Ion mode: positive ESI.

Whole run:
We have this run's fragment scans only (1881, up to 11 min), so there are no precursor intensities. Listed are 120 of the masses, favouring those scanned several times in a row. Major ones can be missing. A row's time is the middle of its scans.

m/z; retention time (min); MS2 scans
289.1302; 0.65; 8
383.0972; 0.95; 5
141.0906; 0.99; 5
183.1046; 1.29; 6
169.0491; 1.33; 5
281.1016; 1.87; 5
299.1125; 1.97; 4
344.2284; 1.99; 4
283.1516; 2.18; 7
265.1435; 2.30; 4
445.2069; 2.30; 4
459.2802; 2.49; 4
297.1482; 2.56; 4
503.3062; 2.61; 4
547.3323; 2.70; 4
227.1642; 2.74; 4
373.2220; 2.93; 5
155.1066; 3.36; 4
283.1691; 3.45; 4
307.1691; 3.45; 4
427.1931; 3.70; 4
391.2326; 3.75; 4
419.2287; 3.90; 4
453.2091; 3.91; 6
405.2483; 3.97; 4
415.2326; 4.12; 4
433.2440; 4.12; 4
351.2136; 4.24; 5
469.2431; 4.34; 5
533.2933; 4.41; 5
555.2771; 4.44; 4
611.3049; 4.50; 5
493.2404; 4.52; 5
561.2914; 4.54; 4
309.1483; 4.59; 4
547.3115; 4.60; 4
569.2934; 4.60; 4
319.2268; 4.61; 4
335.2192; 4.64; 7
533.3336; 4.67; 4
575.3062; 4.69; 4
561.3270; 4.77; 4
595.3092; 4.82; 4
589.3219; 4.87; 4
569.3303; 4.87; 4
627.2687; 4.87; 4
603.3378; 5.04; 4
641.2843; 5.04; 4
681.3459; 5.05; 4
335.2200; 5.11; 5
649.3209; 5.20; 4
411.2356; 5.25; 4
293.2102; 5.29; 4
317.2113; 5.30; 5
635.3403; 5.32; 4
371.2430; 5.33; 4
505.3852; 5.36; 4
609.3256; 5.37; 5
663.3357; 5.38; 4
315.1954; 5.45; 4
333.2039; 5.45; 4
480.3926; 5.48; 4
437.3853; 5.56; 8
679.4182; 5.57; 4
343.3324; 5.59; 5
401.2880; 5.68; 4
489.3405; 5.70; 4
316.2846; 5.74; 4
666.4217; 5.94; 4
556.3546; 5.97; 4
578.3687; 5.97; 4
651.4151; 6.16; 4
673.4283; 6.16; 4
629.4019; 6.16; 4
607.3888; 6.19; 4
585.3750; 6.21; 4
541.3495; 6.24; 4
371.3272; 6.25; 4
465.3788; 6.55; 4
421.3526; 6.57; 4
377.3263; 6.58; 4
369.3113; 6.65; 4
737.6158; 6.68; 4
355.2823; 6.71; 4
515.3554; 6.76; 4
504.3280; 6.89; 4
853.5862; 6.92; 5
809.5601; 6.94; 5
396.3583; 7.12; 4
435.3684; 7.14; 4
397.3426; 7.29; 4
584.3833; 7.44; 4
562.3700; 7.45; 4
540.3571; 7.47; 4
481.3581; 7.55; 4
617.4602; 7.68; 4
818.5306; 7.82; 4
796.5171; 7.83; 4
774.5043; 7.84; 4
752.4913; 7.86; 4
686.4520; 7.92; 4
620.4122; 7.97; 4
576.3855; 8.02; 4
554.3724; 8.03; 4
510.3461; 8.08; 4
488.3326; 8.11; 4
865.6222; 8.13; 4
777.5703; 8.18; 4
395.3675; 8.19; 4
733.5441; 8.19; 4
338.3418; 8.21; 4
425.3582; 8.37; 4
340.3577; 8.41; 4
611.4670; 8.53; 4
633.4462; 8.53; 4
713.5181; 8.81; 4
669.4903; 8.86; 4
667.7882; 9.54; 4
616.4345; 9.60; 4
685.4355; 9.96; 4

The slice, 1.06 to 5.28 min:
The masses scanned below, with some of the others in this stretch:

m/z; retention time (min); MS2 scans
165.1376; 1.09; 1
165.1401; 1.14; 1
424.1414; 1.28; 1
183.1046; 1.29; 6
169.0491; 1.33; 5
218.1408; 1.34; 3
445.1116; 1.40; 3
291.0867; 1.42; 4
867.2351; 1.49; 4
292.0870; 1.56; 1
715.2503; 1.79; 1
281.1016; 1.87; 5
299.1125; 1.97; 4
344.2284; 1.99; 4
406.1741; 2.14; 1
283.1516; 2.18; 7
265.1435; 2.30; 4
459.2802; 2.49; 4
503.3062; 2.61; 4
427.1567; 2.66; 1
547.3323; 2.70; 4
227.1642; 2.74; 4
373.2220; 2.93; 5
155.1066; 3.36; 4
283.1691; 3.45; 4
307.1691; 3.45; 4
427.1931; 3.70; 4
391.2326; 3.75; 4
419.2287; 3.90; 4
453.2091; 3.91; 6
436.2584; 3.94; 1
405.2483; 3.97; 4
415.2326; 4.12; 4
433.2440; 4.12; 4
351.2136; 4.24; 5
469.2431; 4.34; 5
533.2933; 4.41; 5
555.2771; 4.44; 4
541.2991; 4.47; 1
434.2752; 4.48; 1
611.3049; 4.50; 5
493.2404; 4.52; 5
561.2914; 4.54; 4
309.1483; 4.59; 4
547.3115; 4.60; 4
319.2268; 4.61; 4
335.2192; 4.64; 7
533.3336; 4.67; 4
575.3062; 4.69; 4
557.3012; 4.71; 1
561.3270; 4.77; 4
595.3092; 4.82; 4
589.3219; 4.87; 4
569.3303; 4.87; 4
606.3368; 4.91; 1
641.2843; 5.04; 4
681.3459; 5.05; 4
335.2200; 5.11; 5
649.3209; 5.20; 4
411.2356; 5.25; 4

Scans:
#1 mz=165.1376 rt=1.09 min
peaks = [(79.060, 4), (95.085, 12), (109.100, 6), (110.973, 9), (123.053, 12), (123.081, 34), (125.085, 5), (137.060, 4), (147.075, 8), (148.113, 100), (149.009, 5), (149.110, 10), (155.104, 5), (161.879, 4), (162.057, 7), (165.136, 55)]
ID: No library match. No confident formula. Fragments with one fitting formula: 109.100 C8H13+, 95.085 C7H11+.

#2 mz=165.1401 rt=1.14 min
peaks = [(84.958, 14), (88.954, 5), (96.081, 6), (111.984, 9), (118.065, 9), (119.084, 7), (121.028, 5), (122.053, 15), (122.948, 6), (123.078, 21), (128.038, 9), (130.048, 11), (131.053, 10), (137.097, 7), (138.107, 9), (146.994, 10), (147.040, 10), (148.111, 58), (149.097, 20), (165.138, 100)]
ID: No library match. No confident formula. Fragments with one fitting formula: 96.081 C6H10N+.

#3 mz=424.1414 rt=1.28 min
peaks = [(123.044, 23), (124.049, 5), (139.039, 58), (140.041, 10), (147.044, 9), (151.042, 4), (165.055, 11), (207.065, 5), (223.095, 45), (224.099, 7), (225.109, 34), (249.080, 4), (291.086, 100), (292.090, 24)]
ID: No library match. No confident formula. Fragments with one fitting formula: 139.039 C7H7O3+, 123.044 C7H7O2+.

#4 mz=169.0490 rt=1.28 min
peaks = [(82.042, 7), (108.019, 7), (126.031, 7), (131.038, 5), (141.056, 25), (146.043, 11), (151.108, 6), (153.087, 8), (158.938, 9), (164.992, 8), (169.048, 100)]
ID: Ion formula C8H9O4+; adduct and structure open. A better scan would help confirm this.

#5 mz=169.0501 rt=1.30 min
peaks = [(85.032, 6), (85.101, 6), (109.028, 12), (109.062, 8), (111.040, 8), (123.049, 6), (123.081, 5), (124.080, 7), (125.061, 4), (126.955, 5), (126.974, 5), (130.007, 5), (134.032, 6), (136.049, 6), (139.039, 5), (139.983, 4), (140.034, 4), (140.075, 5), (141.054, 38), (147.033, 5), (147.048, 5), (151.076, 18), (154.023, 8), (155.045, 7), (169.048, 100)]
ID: Ion formula C8H9O4+; adduct and structure open. A better scan would help confirm this.

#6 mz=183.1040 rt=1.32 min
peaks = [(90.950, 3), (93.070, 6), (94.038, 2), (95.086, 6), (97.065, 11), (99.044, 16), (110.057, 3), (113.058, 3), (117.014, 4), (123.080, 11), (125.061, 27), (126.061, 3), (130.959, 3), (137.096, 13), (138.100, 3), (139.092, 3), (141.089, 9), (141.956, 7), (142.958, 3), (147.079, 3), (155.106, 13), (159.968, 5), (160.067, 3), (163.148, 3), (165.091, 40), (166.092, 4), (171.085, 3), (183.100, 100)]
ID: Likely formula C10H14O3 ([M+H]+, ion C10H15O3+).
Assigned peaks:
  93.070 C7H9+ loss of C3H6O3
  95.086 C7H11+ loss of C3H4O3
  97.065 C6H9O+ loss of C4H6O2
  99.044 C5H7O2+ loss of C5H8O
  123.080 C8H11O+ loss of C2H4O2
  137.096 C9H13O+ loss of CH2O2
  155.106 C9H15O2+ loss of CO
  165.091 C10H13O2+ loss of H2O
  183.100 precursor

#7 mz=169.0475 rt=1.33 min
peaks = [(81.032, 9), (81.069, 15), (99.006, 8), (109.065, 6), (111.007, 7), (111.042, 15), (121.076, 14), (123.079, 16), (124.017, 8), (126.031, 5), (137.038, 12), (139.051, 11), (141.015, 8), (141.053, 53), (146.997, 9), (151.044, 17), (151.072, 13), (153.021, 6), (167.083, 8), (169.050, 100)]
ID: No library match. No confident formula. Mass differences fit CO to 141.053, C2H4 to 141.015. Fragments with one fitting formula: 81.069 C6H9+.

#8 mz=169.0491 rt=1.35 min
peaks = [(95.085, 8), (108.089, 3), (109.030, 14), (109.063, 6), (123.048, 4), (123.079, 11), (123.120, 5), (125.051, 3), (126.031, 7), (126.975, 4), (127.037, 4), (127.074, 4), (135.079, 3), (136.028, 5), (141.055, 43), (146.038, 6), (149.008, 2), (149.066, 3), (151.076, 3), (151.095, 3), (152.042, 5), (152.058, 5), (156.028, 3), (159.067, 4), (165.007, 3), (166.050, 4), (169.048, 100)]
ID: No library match. No confident formula. Mass differences fit CO to 141.055. Fragments with one fitting formula: 141.055 C7H9O3+.

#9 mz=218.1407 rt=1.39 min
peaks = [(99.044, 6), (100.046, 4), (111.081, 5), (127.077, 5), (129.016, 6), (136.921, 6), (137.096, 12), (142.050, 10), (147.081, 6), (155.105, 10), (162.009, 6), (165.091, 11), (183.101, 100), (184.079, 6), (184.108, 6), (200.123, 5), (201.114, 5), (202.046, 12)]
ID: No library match. No confident formula.

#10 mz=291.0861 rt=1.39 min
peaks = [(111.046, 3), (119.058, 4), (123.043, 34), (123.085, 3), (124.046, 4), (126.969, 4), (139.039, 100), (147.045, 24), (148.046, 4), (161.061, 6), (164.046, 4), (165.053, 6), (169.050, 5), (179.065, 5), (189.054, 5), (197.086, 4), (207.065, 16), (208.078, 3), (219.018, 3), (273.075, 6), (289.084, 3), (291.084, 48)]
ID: Tentatively epicatechin, Oc1cc(O)c2c(c1)OC(c1ccc(O)c(O)c1)C(O)C2 (C15H14O6, [M+H]+). A better scan would help confirm this.
Assigned peaks:
  139.039 C7H7O3+ loss of C8H8O3
  169.050 C8H9O4+ loss of C7H6O2
  189.054 C11H9O3+ loss of C4H6O3
  207.065 C11H11O4+ loss of C4H4O2
  273.075 C15H13O5+ loss of H2O
  291.084 precursor
Possible structures for C15H14O6 [M+H]+ (probability):
  0.54 epicatechin, Oc1cc(O)c2c(c1)OC(c1ccc(O)c(O)c1)C(O)C2
  0.03 3`,4,4`,5,7-Pentahydroxyflavan, Oc1cc(O)c2c(c1)OC(c1ccc(O)c(O)c1)CC2O
  0.43 other

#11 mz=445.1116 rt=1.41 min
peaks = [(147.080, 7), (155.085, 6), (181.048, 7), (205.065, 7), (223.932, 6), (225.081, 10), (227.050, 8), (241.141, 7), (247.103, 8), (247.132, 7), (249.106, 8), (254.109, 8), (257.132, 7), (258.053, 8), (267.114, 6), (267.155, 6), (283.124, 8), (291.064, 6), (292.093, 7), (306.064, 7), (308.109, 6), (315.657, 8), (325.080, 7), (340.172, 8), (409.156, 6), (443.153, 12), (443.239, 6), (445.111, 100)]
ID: Best ion formula, uncertain: C20H22NaO10+. This ion alone may not settle the call.

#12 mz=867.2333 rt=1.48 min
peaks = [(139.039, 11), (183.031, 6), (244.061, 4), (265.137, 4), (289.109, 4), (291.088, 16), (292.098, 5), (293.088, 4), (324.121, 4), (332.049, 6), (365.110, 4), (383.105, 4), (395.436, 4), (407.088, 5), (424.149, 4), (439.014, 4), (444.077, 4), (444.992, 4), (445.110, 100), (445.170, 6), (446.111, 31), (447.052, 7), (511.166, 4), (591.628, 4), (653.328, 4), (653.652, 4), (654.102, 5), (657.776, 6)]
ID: Best ion formula, uncertain: C40H44NaO20+. A better scan would help confirm this.
Assigned peaks:
  139.039 C7H7O3+
  407.088 C24H16NaO5+
  445.110 C20H22NaO10+
  445.170 C20H29O11+
  447.052 C18H16NaO12+
  511.166 C20H31O15+

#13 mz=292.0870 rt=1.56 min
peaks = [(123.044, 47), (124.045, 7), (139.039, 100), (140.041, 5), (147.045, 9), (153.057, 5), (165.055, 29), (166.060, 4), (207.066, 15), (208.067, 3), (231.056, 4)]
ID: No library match. No confident formula. Fragments with one fitting formula: 139.039 C7H7O3+, 123.044 C7H7O2+.

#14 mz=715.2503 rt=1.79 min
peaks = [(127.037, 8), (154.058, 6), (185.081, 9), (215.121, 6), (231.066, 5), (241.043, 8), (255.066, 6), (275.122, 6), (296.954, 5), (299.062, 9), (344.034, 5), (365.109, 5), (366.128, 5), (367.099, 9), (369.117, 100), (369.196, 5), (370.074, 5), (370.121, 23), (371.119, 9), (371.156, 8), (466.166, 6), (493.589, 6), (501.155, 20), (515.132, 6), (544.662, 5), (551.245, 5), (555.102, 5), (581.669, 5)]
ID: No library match. Tentative formulas, best first: C26H43N4O19+, score 0.11; C38H39N2O12+, score 0.10.

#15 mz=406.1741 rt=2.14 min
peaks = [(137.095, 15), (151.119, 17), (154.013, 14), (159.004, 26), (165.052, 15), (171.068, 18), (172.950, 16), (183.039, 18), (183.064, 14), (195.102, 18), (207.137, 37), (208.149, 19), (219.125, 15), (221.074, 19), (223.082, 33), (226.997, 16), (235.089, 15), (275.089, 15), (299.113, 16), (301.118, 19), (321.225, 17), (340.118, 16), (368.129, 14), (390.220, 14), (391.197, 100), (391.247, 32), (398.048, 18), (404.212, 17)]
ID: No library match. No confident formula. Fragments with one fitting formula: 154.013 C6H4NO4+.

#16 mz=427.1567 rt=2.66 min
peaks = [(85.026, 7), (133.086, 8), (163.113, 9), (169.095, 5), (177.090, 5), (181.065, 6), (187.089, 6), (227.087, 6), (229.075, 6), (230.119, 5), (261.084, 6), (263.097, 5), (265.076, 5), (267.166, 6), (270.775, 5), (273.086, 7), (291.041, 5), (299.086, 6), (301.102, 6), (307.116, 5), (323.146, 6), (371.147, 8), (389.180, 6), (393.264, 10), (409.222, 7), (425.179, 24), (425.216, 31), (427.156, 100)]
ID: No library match. No confident formula. Fragments with one fitting formula: 133.086 C6H13O3+.

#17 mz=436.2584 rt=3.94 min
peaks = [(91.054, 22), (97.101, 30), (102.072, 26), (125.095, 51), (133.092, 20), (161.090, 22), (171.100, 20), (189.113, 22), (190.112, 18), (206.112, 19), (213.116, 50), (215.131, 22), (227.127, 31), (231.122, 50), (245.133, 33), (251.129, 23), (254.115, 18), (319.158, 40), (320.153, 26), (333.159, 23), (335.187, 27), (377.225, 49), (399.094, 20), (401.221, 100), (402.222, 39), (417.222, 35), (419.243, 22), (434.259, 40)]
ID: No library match. No confident formula. Mass differences fit H2O + NH3 to 401.221. Fragments with one fitting formula: 97.101 C7H13+, 91.054 C7H7+.

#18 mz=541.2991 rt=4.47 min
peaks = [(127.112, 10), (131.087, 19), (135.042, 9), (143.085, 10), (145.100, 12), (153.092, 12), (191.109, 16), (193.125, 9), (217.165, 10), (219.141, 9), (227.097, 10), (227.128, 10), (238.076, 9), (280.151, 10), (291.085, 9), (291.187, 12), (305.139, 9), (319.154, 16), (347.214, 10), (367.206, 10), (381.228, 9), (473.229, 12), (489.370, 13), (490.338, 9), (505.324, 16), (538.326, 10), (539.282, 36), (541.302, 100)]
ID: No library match. No confident formula. Fragments with one fitting formula: 143.085 C11H11+, 127.112 C8H15O+.

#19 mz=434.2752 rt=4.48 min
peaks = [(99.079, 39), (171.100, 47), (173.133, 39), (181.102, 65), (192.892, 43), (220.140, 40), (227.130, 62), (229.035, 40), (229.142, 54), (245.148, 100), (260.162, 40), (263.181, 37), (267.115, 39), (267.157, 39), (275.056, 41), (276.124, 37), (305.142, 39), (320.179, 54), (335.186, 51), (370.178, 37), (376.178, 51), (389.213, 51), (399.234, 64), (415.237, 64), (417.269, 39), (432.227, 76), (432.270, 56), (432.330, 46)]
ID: Best ion formula, uncertain: C21H40NO8+. This spectrum alone may not be enough to confirm it.

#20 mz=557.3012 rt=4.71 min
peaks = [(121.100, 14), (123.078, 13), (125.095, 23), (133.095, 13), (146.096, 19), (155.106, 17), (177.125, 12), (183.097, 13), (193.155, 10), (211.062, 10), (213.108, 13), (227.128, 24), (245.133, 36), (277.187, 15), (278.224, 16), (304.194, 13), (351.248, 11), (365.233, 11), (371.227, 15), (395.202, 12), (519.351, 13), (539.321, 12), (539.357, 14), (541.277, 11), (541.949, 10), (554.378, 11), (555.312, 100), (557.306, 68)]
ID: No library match. No confident formula. Fragments with one fitting formula: 155.106 C9H15O2+, 146.096 C10H12N+.

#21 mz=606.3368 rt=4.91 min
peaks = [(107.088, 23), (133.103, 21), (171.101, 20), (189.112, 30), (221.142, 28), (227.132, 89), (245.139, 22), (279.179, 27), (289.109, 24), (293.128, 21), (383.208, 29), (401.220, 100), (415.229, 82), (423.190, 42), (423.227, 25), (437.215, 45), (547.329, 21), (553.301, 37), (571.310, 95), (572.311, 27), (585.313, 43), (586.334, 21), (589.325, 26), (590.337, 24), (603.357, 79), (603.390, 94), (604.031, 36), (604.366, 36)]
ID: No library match. No confident formula.

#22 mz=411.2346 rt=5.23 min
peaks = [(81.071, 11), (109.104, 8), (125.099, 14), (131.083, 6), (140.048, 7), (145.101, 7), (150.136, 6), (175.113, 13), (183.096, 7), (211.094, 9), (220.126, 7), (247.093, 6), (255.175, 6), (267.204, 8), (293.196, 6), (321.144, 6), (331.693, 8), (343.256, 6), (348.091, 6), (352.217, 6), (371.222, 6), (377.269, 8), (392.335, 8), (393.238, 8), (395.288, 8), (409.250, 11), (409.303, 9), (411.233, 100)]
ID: Best ion formula, uncertain: C20H36NaO7+. This ion alone may not settle the call.

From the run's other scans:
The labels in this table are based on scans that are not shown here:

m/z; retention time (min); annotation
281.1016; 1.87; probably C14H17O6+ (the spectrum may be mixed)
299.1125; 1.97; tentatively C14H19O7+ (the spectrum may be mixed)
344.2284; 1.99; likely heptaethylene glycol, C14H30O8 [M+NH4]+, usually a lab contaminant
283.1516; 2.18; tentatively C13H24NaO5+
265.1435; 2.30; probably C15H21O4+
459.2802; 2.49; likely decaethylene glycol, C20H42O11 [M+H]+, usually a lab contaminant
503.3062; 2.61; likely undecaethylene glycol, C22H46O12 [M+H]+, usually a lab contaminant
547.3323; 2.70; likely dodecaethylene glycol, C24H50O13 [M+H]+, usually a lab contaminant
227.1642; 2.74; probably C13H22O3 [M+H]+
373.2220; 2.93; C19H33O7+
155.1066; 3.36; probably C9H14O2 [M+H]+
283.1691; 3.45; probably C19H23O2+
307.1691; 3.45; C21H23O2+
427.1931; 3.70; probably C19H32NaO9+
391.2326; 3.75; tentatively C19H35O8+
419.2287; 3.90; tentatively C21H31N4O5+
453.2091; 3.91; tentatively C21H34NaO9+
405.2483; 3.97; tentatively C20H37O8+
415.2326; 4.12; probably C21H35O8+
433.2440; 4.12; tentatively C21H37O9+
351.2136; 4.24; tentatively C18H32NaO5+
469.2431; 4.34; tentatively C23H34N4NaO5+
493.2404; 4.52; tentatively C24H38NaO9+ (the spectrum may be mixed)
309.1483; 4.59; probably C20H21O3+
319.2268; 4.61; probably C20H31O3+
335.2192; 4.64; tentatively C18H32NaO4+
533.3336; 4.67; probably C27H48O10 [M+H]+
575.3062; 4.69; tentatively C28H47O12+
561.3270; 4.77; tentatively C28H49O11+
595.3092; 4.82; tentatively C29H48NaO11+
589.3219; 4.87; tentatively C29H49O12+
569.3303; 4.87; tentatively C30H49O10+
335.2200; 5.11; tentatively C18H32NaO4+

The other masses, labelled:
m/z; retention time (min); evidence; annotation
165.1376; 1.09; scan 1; no label
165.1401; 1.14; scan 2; no label
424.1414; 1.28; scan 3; no label
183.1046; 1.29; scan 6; probably C10H14O3 [M+H]+
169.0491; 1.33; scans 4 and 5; probably C8H9O4+
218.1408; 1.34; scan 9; no label
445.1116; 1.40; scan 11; tentatively C20H22NaO10+
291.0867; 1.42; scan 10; tentatively epicatechin, C15H14O6 [M+H]+
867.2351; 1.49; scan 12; tentatively C40H44NaO20+
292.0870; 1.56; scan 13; no label
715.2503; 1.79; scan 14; no label
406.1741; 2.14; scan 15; no label
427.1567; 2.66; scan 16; no label
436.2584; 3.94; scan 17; no label
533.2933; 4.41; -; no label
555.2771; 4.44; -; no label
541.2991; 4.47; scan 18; no label
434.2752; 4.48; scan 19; tentatively C21H40NO8+
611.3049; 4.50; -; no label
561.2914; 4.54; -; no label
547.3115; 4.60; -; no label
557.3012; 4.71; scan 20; no label
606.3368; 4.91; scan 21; no label
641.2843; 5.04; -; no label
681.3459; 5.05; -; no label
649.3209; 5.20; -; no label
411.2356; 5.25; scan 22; tentatively C20H36NaO7+